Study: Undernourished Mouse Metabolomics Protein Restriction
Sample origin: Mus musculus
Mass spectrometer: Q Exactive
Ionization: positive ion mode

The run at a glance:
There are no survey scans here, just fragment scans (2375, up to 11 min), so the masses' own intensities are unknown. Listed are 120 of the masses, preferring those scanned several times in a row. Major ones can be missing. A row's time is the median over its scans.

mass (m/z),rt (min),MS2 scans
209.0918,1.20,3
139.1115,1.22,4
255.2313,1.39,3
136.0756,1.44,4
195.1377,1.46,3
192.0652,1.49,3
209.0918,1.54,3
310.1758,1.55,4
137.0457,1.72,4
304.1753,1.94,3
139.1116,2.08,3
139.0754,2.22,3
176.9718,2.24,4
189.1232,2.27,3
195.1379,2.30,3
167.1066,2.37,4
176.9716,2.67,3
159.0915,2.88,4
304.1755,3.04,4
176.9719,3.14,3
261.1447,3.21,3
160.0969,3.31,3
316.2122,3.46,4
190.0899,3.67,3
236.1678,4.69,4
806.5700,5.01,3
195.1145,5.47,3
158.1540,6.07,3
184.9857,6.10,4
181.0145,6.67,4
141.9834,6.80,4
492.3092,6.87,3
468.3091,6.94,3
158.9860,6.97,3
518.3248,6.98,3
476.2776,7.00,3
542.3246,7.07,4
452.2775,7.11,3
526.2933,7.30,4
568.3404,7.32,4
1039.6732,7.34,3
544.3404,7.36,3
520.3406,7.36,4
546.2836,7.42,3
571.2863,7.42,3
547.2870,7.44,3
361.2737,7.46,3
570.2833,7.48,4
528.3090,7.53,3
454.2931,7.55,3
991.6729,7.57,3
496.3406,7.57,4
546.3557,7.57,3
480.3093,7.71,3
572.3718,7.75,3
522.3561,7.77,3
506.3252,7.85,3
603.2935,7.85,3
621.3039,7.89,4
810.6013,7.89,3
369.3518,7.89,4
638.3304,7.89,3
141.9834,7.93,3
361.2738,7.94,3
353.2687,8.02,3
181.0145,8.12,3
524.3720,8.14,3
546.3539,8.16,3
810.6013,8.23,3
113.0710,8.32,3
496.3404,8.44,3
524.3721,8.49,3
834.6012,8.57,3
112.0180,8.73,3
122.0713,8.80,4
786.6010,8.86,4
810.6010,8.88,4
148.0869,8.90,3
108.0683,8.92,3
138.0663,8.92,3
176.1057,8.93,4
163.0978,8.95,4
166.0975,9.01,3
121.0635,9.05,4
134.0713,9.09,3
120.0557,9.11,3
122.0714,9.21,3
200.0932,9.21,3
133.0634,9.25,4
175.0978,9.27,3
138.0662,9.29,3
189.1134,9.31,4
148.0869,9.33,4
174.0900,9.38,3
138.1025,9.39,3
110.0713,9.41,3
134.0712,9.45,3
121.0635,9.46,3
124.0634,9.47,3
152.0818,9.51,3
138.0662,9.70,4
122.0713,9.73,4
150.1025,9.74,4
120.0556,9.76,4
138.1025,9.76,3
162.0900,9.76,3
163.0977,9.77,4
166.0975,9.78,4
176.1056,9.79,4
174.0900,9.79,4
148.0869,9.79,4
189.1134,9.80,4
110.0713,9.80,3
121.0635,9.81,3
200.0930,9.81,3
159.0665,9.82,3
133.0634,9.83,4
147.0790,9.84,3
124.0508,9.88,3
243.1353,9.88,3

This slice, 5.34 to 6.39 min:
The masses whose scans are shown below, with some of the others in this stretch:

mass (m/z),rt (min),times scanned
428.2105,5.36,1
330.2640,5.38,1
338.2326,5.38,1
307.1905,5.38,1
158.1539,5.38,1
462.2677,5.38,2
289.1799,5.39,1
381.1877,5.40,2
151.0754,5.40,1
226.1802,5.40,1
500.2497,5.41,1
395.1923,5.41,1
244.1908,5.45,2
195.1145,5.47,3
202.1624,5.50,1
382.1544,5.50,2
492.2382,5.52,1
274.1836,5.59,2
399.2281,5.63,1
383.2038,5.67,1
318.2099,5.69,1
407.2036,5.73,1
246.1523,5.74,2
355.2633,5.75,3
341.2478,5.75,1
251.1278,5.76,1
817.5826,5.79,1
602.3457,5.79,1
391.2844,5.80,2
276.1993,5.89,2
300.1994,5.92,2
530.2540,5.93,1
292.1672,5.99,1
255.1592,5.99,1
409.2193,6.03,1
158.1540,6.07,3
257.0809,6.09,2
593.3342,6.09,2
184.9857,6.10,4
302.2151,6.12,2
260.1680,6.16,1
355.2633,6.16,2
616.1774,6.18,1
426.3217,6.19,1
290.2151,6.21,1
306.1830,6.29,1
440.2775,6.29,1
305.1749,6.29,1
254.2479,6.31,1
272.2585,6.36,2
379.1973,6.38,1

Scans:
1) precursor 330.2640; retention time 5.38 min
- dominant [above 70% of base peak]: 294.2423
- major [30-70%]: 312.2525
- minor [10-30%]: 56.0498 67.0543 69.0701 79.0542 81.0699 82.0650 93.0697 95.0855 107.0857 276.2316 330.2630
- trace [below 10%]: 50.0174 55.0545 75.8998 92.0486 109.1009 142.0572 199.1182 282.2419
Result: The ion is C18H36NO4+. Estimated probability 0.99.
Peak assignments:
- 55.0545 C4H7+
- 56.0498 C3H6N+
- 67.0543 C5H7+
- 69.0701 C5H9+
- 79.0542 C6H7+
- 81.0699 C6H9+
- 82.0650 C5H8N+
- 92.0486 C6H6N+
- 93.0697 C7H9+
- 95.0855 C7H11+
- 107.0857 C8H11+
- 109.1009 C8H13+
- 276.2316 C18H30NO+ loss of 3 H2O
- 282.2419 C17H32NO2+ loss of CH4O2
- 294.2423 C18H32NO2+ loss of 2 H2O
- 312.2525 C18H34NO3+ loss of H2O
- 330.2630 precursor

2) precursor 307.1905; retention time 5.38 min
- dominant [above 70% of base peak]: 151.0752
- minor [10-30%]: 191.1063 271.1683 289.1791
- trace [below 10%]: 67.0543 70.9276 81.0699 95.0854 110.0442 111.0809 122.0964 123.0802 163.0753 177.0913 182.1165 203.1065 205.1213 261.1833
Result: The ion is C18H27O4+. Estimated probability 1.00.
Peak assignments:
- 95.0854 C7H11+
- 123.0802 C8H11O+
- 151.0752 C9H11O2+
- 191.1063 C12H15O2+
- 271.1683 C18H23O2+ loss of 2 H2O
- 289.1791 C18H25O3+ loss of H2O

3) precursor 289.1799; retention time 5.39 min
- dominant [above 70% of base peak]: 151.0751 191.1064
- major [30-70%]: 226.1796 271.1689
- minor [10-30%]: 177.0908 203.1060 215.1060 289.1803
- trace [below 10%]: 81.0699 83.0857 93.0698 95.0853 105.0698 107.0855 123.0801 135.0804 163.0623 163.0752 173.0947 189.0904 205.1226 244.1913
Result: The ion is C18H25O3+. Estimated probability 0.99.
Peak assignments:
- 81.0699 C6H9+
- 83.0857 C6H11+
- 93.0698 C7H9+
- 95.0853 C7H11+
- 105.0698 C8H9+
- 107.0855 C8H11+
- 123.0801 C8H11O+
- 135.0804 C9H11O+
- 151.0751 C9H11O2+
- 163.0752 C10H11O2+
- 177.0908 C11H13O2+
- 189.0904 C12H13O2+
- 191.1064 C12H15O2+ loss of C6H10O
- 203.1060 C13H15O2+ loss of C5H10O
- 205.1226 C13H17O2+ loss of C5H8O
- 215.1060 C14H15O2+ loss of C4H10O
- 271.1689 C18H23O2+ loss of H2O
- 289.1803 precursor
Chance of each structure:
- 8% 5'-Carboxy-gamma-chromanol, Cc1c(O)cc2c(c1C)OC(C)(CCCC(C)C(=O)O)CC2 as [M+H-H2O]+
- 6% 8-(2,5-dimethoxyphenyl)-2,6-dimethylocta-2,6-dienal, COc1ccc(OC)c(CC=C(C)CCC=C(C)C=O)c1 as [M+H]+
- 86% not listed

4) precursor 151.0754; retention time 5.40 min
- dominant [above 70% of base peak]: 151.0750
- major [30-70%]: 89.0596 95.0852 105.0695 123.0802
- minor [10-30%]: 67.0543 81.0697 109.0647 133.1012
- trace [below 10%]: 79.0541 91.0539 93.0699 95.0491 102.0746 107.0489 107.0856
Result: The ion is C9H11O2+. Estimated probability 1.00.
Peak assignments:
- 67.0543 C5H7+ loss of C4H4O2
- 79.0541 C6H7+ loss of C3H4O2
- 81.0697 C6H9+ loss of C3H2O2
- 91.0539 C7H7+ loss of C2H4O2
- 93.0699 C7H9+ loss of C2H2O2
- 95.0491 C6H7O+ loss of C3H4O
- 95.0852 C7H11+ loss of C2O2
- 105.0695 C8H9+ loss of CH2O2
- 107.0489 C7H7O+ loss of C2H4O
- 107.0856 C8H11+ loss of CO2
- 109.0647 C7H9O+ loss of C2H2O
- 123.0802 C8H11O+ loss of CO
- 151.0750 precursor

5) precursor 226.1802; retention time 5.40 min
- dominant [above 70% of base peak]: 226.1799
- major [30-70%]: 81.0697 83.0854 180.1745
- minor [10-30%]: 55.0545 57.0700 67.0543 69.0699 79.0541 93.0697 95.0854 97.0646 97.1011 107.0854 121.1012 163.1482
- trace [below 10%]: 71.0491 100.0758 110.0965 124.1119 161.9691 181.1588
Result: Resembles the [M+H-H2O]+ spectrum of FA 13:1;O2 (m/z 227.1642); the precursor differs by +HN -O. Ion formula C13H24NO2+. Suggests O replaced by NH (such as acid to amide). The formula is firmer than the structure.
Peak assignments:
- 55.0545 C4H7+
- 57.0700 C4H9+
- 67.0543 C5H7+
- 69.0699 C5H9+
- 71.0491 C4H7O+
- 79.0541 C6H7+
- 81.0697 C6H9+
- 83.0854 C6H11+
- 93.0697 C7H9+
- 95.0854 C7H11+
- 97.0646 C6H9O+
- 97.1011 C7H13+
- 100.0758 C5H10NO+
- 107.0854 C8H11+
- 110.0965 C7H12N+
- 121.1012 C9H13+
- 124.1119 C8H14N+
- 163.1482 C12H19+ loss of CH5NO2
- 180.1745 C12H22N+ loss of CH2O2
- 181.1588 C12H21O+ loss of CH3NO
- 226.1799 precursor

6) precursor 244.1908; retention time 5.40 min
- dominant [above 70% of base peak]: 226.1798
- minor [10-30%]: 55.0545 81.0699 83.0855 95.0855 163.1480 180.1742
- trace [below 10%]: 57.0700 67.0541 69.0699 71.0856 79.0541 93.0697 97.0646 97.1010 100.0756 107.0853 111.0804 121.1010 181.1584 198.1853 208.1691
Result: Likely formula C13H25NO3 ([M+H]+, ion C13H26NO3+). Estimated probability 0.99. Likely class: Fatty Acyls.
Peak assignments:
- 55.0545 C4H7+
- 57.0700 C4H9+
- 67.0541 C5H7+
- 69.0699 C5H9+
- 81.0699 C6H9+
- 83.0855 C6H11+
- 93.0697 C7H9+
- 95.0855 C7H11+
- 97.1010 C7H13+
- 107.0853 C8H11+
- 121.1010 C9H13+
- 163.1480 C12H19+
- 180.1742 C12H22N+ loss of CH2O2 + H2O
- 198.1853 C12H24NO+ loss of CH2O2
- 208.1691 C13H22NO+ loss of 2 H2O
- 226.1798 C13H24NO2+ loss of H2O
Chance of each structure for C13H25NO3 [M+H]+:
- 21% 13-amino-13-oxotridecanoic acid, NC(=O)CCCCCCCCCCCC(=O)O (in silico)
- 79% not listed

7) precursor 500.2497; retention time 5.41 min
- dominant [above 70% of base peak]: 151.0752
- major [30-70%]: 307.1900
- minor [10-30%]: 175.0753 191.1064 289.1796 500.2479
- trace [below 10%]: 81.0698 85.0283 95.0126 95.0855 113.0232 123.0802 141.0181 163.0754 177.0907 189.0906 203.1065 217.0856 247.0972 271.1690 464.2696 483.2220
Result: Likely formula C24H34O10 ([M+NH4]+, ion C24H38NO10+). Estimated probability 0.96.
Peak assignments:
- 85.0283 C4H5O2+
- 113.0232 C5H5O3+
- 123.0802 C8H11O+
- 141.0181 C6H5O4+
- 151.0752 C9H11O2+
- 175.0753 C11H11O2+
- 177.0907 C11H13O2+
- 191.1064 C12H15O2+
- 203.1065 C13H15O2+
- 271.1690 C18H23O2+
- 289.1796 C18H25O3+
- 307.1900 C18H27O4+
- 500.2479 precursor

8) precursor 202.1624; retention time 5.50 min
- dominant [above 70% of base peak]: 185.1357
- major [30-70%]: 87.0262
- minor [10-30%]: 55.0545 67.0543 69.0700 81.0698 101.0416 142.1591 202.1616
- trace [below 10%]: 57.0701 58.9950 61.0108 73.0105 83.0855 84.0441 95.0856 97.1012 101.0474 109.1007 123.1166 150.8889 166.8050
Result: Likely formula C11H23NS ([M+H]+, ion C11H24NS+). Estimated probability 0.92.
Peak assignments:
- 55.0545 C4H7+
- 61.0108 C2H5S+
- 67.0543 C5H7+
- 69.0700 C5H9+
- 81.0698 C6H9+
- 87.0262 C4H7S+
- 101.0416 C5H9S+
- 142.1591 C9H20N+ loss of C2H4S
- 185.1357 C11H21S+ loss of NH3
- 202.1616 precursor
Chance of each structure for C11H23NS [M+H]+:
- 25% 2-octyl-1,3-thiazolidine, CCCCCCCCC1NCCS1
- 75% not listed

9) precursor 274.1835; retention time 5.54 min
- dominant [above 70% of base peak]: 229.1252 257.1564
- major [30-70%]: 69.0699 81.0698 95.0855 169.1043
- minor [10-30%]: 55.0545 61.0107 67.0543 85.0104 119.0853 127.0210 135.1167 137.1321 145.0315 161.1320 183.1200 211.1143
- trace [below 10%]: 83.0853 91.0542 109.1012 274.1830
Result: The ion is C14H28NO2S+. Estimated probability 0.93.
Peak assignments:
- 55.0545 C4H7+
- 61.0107 C2H5S+
- 67.0543 C5H7+
- 69.0699 C5H9+
- 81.0698 C6H9+
- 83.0853 C6H11+
- 85.0104 C4H5S+
- 91.0542 C7H7+
- 95.0855 C7H11+
- 109.1012 C8H13+
- 119.0853 C9H11+
- 127.0210 C6H7OS+
- 135.1167 C10H15+
- 137.1321 C10H17+
- 145.0315 C6H9O2S+
- 161.1320 C12H17+
- 169.1043 C10H17S+
- 183.1200 C11H19S+ loss of C3H9NO2
- 211.1143 C12H19OS+
- 229.1252 C12H21O2S+ loss of C2H7N
- 257.1564 C14H25O2S+ loss of NH3
- 274.1830 precursor

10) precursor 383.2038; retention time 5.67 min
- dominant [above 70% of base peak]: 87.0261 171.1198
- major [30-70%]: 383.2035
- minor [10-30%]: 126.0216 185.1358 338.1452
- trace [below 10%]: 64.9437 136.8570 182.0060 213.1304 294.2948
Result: Precursor loses C2H7N to 338.1452. Formula candidates: C24H31O2S+, score 0.28.

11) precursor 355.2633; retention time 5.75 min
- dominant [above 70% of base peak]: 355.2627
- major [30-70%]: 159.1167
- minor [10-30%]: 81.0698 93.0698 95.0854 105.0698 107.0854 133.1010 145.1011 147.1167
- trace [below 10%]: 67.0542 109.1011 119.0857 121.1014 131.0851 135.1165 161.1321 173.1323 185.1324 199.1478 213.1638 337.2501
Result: The ion is C24H35O2+. Estimated probability 1.00. Likely class: Steroids and steroid derivatives. May be an in-source fragment.
Peak assignments:
- 67.0542 C5H7+
- 81.0698 C6H9+
- 93.0698 C7H9+
- 95.0854 C7H11+
- 105.0698 C8H9+
- 107.0854 C8H11+
- 109.1011 C8H13+
- 119.0857 C9H11+
- 121.1014 C9H13+
- 131.0851 C10H11+
- 133.1010 C10H13+
- 135.1165 C10H15+
- 145.1011 C11H13+
- 147.1167 C11H15+
- 159.1167 C12H15+
- 161.1321 C12H17+
- 173.1323 C13H17+
- 185.1324 C14H17+
- 199.1478 C15H19+
- 213.1638 C16H21+
- 355.2627 precursor

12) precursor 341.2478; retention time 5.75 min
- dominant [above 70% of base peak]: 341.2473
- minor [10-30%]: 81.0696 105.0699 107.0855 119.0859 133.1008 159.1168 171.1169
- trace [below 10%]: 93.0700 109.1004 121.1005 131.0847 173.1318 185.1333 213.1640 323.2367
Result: The ion is C23H33O2+. Estimated probability 1.00.
Peak assignments:
- 81.0696 C6H9+
- 93.0700 C7H9+
- 105.0699 C8H9+
- 107.0855 C8H11+
- 109.1004 C8H13+
- 119.0859 C9H11+
- 121.1005 C9H13+
- 131.0847 C10H11+
- 133.1008 C10H13+
- 159.1168 C12H15+
- 171.1169 C13H15+
- 173.1318 C13H17+
- 185.1333 C14H17+
- 213.1640 C16H21+
- 323.2367 C23H31O+ loss of H2O
- 341.2473 precursor

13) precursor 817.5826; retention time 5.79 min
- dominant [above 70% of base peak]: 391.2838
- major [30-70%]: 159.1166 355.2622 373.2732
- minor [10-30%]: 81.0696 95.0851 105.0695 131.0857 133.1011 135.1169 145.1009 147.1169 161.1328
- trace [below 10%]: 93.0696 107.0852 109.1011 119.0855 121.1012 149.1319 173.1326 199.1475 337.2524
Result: The ion is C48H81O10+. Estimated probability 1.00. Likely class: Steroids and steroid derivatives.
Peak assignments:
- 81.0696 C6H9+
- 93.0696 C7H9+
- 95.0851 C7H11+
- 105.0695 C8H9+
- 107.0852 C8H11+
- 109.1011 C8H13+
- 119.0855 C9H11+
- 121.1012 C9H13+
- 131.0857 C10H11+
- 133.1011 C10H13+
- 135.1169 C10H15+
- 145.1009 C11H13+
- 147.1169 C11H15+
- 149.1319 C11H17+
- 159.1166 C12H15+
- 161.1328 C12H17+
- 173.1326 C13H17+
- 199.1475 C15H19+
- 337.2524 C24H33O+
- 355.2622 C24H35O2+
- 373.2732 C24H37O3+
- 391.2838 C24H39O4+

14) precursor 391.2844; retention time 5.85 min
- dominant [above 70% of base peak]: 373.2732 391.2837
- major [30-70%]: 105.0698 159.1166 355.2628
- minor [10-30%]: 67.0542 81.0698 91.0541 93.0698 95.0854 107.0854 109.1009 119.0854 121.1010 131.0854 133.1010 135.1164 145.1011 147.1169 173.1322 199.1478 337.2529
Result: The ion is C24H39O4+. Estimated probability 1.00. Likely class: Steroids and steroid derivatives.
Peak assignments:
- 67.0542 C5H7+
- 81.0698 C6H9+
- 91.0541 C7H7+
- 93.0698 C7H9+
- 95.0854 C7H11+
- 105.0698 C8H9+
- 107.0854 C8H11+
- 109.1009 C8H13+
- 119.0854 C9H11+
- 121.1010 C9H13+
- 131.0854 C10H11+
- 133.1010 C10H13+
- 135.1164 C10H15+
- 145.1011 C11H13+
- 147.1169 C11H15+
- 159.1166 C12H15+
- 173.1322 C13H17+
- 199.1478 C15H19+
- 337.2529 C24H33O+ loss of 3 H2O
- 355.2628 C24H35O2+ loss of 2 H2O
- 373.2732 C24H37O3+ loss of H2O
- 391.2837 precursor

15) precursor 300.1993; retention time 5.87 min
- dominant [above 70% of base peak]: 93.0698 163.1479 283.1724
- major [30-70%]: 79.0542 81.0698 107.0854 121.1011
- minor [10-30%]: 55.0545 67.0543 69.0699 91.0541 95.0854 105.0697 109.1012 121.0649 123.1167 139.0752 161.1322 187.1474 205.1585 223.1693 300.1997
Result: The ion is C16H30NO2S+. Estimated probability 0.93.
Peak assignments:
- 55.0545 C4H7+
- 67.0543 C5H7+
- 69.0699 C5H9+
- 79.0542 C6H7+
- 81.0698 C6H9+
- 91.0541 C7H7+
- 93.0698 C7H9+
- 95.0854 C7H11+
- 105.0697 C8H9+
- 107.0854 C8H11+
- 109.1012 C8H13+
- 121.0649 C8H9O+
- 121.1011 C9H13+
- 123.1167 C9H15+
- 139.0752 C8H11O2+
- 161.1322 C12H17+
- 163.1479 C12H19+
- 187.1474 C14H19+
- 205.1585 C14H21O+
- 223.1693 C14H23O2+ loss of C2H7NS
- 283.1724 C16H27O2S+ loss of NH3
- 300.1997 precursor

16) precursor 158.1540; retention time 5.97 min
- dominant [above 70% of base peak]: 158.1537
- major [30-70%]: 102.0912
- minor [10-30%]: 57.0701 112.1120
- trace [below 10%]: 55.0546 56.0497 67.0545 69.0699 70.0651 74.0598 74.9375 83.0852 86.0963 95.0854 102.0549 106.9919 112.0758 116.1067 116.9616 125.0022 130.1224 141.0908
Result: The ion is C9H20NO+. May be an in-source fragment. Estimated probability 1.00.
Peak assignments:
- 56.0497 C3H6N+
- 57.0701 C4H9+
- 69.0699 C5H9+ loss of C4H11NO
- 70.0651 C4H8N+ loss of C5H12O
- 86.0963 C5H12N+ loss of C4H8O
- 95.0854 C7H11+
- 102.0912 C5H12NO+ loss of C4H8
- 112.1120 C7H14N+ loss of C2H6O
- 158.1537 precursor

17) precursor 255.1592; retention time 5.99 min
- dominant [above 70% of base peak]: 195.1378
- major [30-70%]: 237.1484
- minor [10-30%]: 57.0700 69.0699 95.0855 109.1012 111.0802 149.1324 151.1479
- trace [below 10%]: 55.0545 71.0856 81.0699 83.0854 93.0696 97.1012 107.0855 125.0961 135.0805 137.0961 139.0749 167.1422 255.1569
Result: The ion is C14H23O4+. Estimated probability 1.00.
Peak assignments:
- 55.0545 C4H7+
- 57.0700 C4H9+
- 69.0699 C5H9+
- 71.0856 C5H11+
- 81.0699 C6H9+
- 83.0854 C6H11+
- 93.0696 C7H9+
- 95.0855 C7H11+
- 97.1012 C7H13+
- 107.0855 C8H11+
- 109.1012 C8H13+
- 111.0802 C7H11O+
- 125.0961 C8H13O+
- 135.0805 C9H11O+
- 137.0961 C9H13O+
- 139.0749 C8H11O2+
- 149.1324 C11H17+
- 151.1479 C11H19+
- 167.1422 C11H19O+ loss of C3H4O3
- 195.1378 C12H19O2+ loss of C2H4O2
- 237.1484 C14H21O3+ loss of H2O
- 255.1569 precursor

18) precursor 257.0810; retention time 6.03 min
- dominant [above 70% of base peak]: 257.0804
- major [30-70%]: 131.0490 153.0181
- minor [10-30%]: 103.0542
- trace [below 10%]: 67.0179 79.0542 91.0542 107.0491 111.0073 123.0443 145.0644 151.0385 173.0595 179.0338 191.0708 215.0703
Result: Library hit: Pinocembrin; C15H12O4; [M+H]+; O=C1CC(c2ccccc2)Oc2cc(O)cc(O)c21. (Flavonoids).
Peak assignments:
- 67.0179 C4H3O+
- 79.0542 C6H7+ (piece *c1ccccc1)
- 91.0542 C7H7+ benzyl/tropylium
- 103.0542 C8H7+
- 107.0491 C7H7O+
- 111.0073 C5H3O3+
- 123.0443 C7H7O2+
- 131.0490 C9H7O+
- 145.0644 C10H9O+
- 151.0385 C8H7O3+
- 153.0181 C7H5O4+
- 173.0595 C11H9O2+ loss of C4H4O2
- 179.0338 C9H7O4+ (piece *C1CC(=O)c2c(O)cc(O)cc2O1)
- 215.0703 C13H11O3+ loss of C2H2O
- 257.0804 precursor

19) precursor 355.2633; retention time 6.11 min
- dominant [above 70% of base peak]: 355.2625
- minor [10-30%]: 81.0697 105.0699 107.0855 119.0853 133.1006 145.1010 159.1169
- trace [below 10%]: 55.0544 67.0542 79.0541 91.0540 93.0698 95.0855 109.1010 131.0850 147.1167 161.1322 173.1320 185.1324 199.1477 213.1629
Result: The ion is C24H35O2+. Estimated probability 1.00. Likely class: Steroids and steroid derivatives.
Peak assignments:
- 55.0544 C4H7+
- 67.0542 C5H7+
- 79.0541 C6H7+
- 81.0697 C6H9+
- 91.0540 C7H7+
- 93.0698 C7H9+
- 95.0855 C7H11+
- 105.0699 C8H9+
- 107.0855 C8H11+
- 109.1010 C8H13+
- 119.0853 C9H11+
- 131.0850 C10H11+
- 133.1006 C10H13+
- 145.1010 C11H13+
- 147.1167 C11H15+
- 159.1169 C12H15+
- 161.1322 C12H17+
- 173.1320 C13H17+
- 185.1324 C14H17+
- 199.1477 C15H19+
- 213.1629 C16H21+
- 355.2625 precursor

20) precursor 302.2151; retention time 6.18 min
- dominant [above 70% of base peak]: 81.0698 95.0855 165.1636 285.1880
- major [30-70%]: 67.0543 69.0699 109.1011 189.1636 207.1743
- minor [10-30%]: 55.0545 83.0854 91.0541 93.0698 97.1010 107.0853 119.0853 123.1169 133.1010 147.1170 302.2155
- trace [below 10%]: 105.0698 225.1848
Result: Ion formula probably C16H32NO2S+. Estimated probability 0.81.
Peak assignments:
- 55.0545 C4H7+
- 67.0543 C5H7+
- 69.0699 C5H9+
- 81.0698 C6H9+
- 83.0854 C6H11+
- 91.0541 C7H7+
- 93.0698 C7H9+
- 95.0855 C7H11+
- 97.1010 C7H13+
- 105.0698 C8H9+
- 107.0853 C8H11+
- 109.1011 C8H13+
- 119.0853 C9H11+
- 123.1169 C9H15+
- 133.1010 C10H13+
- 147.1170 C11H15+
- 165.1636 C12H21+
- 189.1636 C14H21+
- 207.1743 C14H23O+
- 225.1848 C14H25O2+ loss of C2H7NS
- 285.1880 C16H29O2S+ loss of NH3
- 302.2155 precursor

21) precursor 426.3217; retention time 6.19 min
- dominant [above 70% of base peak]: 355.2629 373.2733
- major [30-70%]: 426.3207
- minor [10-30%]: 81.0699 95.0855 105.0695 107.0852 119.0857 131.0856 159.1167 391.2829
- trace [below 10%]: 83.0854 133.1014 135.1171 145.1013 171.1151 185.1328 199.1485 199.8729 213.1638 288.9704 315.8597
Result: Tentative: cholic acid (C24H40O5, [M+NH4]+), CC(CCC(=O)O)C1CCC2C3C(O)CC4CC(O)CCC4(C)C3CC(O)C12C, or a close isomer. Compound class: Lipids and lipid-like molecules / Steroids and steroid derivatives.
Peak assignments:
- 81.0699 C6H9+
- 83.0854 C6H11+
- 95.0855 C7H11+
- 105.0695 C8H9+
- 107.0852 C8H11+
- 119.0857 C9H11+
- 131.0856 C10H11+
- 133.1014 C10H13+
- 145.1013 C11H13+
- 159.1167 C12H15+
- 185.1328 C14H17+
- 199.1485 C15H19+
- 213.1638 C16H21+
- 355.2629 C24H35O2+
- 373.2733 C24H37O3+ loss of 2 H2O + NH3
- 391.2829 C24H39O4+ loss of H2O + NH3
- 426.3207 precursor

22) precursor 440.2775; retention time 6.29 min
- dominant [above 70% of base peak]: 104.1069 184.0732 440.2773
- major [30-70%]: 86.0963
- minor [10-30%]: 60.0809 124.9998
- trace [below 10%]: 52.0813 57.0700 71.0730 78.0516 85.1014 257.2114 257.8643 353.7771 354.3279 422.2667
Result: Fragments are those of a lysophosphatidylcholine. Mass fits LPC 12:0, C20H42NO7P, as [M+H]+. Branching and the place of the chain on the backbone are not determined.
Peak assignments:
- 60.0809 C3H10N+
- 86.0963 C5H12N+
- 104.1069 C5H14NO+
- 124.9998 C2H6O4P+
- 184.0732 C5H15NO4P+
- 422.2667 C20H41NO6P+ loss of H2O
- 440.2773 precursor

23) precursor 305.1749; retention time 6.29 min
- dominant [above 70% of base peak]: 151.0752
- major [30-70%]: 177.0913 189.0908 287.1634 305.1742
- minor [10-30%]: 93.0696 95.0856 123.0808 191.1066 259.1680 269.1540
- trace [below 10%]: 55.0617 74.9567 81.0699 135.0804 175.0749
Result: The ion is C18H25O4+. Estimated probability 1.00. Likely class: Benzopyrans.
Peak assignments:
- 81.0699 C6H9+
- 93.0696 C7H9+
- 95.0856 C7H11+
- 123.0808 C8H11O+
- 135.0804 C9H11O+
- 151.0752 C9H11O2+
- 175.0749 C11H11O2+
- 177.0913 C11H13O2+
- 189.0908 C12H13O2+
- 191.1066 C12H15O2+
- 259.1680 C17H23O2+ loss of CH2O2
- 269.1540 C18H21O2+ loss of 2 H2O
- 287.1634 C18H23O3+ loss of H2O
- 305.1742 precursor

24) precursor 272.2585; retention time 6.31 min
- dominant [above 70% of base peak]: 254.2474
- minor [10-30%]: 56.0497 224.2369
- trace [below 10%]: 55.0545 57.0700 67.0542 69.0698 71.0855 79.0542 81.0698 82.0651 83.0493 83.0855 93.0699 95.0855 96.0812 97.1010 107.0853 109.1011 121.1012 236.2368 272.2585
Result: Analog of SPB 17:1;O2; mass difference -14.0157, -CH2. So [M+H]+ of C16H33NO2. Likely change: one CH2 fewer (demethylated form or lower homolog). The link is tentative.
Peak assignments:
- 55.0545 C4H7+
- 56.0497 C3H6N+
- 57.0700 C4H9+
- 67.0542 C5H7+
- 69.0698 C5H9+
- 71.0855 C5H11+
- 79.0542 C6H7+
- 81.0698 C6H9+
- 82.0651 C5H8N+
- 83.0493 C5H7O+
- 83.0855 C6H11+
- 93.0699 C7H9+
- 95.0855 C7H11+
- 96.0812 C6H10N+
- 97.1010 C7H13+
- 107.0853 C8H11+
- 109.1011 C8H13+
- 121.1012 C9H13+
- 224.2369 C15H30N+ loss of CH4O2
- 236.2368 C16H30N+ loss of 2 H2O
- 254.2474 C16H32NO+ loss of H2O
- 272.2585 precursor

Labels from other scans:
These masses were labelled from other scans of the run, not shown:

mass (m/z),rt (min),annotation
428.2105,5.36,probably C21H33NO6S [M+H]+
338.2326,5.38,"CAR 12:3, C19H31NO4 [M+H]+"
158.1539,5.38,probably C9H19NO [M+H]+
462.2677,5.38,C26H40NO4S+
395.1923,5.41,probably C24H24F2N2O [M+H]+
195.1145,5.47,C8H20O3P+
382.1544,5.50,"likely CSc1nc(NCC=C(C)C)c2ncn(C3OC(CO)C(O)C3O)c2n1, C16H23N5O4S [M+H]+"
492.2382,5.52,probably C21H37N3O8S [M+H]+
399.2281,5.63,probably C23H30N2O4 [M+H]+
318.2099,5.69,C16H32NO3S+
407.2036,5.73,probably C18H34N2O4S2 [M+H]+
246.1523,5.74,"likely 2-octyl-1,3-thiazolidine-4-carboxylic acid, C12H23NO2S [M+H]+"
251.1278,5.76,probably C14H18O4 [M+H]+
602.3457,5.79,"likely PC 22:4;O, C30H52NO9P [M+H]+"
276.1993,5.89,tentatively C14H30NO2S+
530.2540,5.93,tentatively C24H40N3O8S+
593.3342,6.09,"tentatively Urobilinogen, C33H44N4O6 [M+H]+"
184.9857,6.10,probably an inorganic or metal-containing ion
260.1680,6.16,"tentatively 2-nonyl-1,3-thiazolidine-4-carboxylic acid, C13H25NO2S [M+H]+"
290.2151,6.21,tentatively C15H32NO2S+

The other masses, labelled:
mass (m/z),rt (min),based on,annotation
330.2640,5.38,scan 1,C18H36NO4+
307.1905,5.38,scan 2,C18H27O4+
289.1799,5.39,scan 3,C18H25O3+
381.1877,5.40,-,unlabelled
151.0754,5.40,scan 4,C9H11O2+
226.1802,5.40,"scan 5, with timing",probably [M+H-H2O]+ of the molecule that gives 244.1908 (C13H25NO3)
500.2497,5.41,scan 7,probably C24H34O10 [M+NH4]+
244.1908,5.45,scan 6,probably C13H25NO3 [M+H]+
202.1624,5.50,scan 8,probably C11H23NS [M+H]+
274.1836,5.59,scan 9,C14H28NO2S+
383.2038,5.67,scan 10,unlabelled
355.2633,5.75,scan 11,C24H35O2+
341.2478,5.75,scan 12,C23H33O2+
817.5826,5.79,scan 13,C48H81O10+
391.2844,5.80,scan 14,C24H39O4+
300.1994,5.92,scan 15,C16H30NO2S+
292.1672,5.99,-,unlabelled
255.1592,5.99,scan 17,C14H23O4+
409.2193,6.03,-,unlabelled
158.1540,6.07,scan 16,C9H20NO+
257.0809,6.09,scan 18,"putatively Pinocembrin, C15H12O4 [M+H]+"
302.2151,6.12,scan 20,tentatively C16H32NO2S+
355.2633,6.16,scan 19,C24H35O2+
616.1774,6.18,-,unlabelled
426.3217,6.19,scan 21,"tentatively cholic acid or an isomer, C24H40O5 [M+NH4]+"
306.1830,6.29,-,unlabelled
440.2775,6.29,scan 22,"LPC 12:0, C20H42NO7P [M+H]+"
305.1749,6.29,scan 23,C18H25O4+
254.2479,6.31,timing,probably [M+H-H2O]+ of the molecule that gives 272.2585 (C16H33NO2)
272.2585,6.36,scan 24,probably C16H33NO2 [M+H]+
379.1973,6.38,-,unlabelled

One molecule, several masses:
- At 5.45 min, 2 masses probably come from one molecule, C13H25NO3: 244.1908 [M+H]+ and 226.1802 [M+H-H2O]+.
- At 6.36 min, 2 masses probably come from one molecule, C16H33NO2: 272.2585 [M+H]+ and 254.2479 [M+H-H2O]+.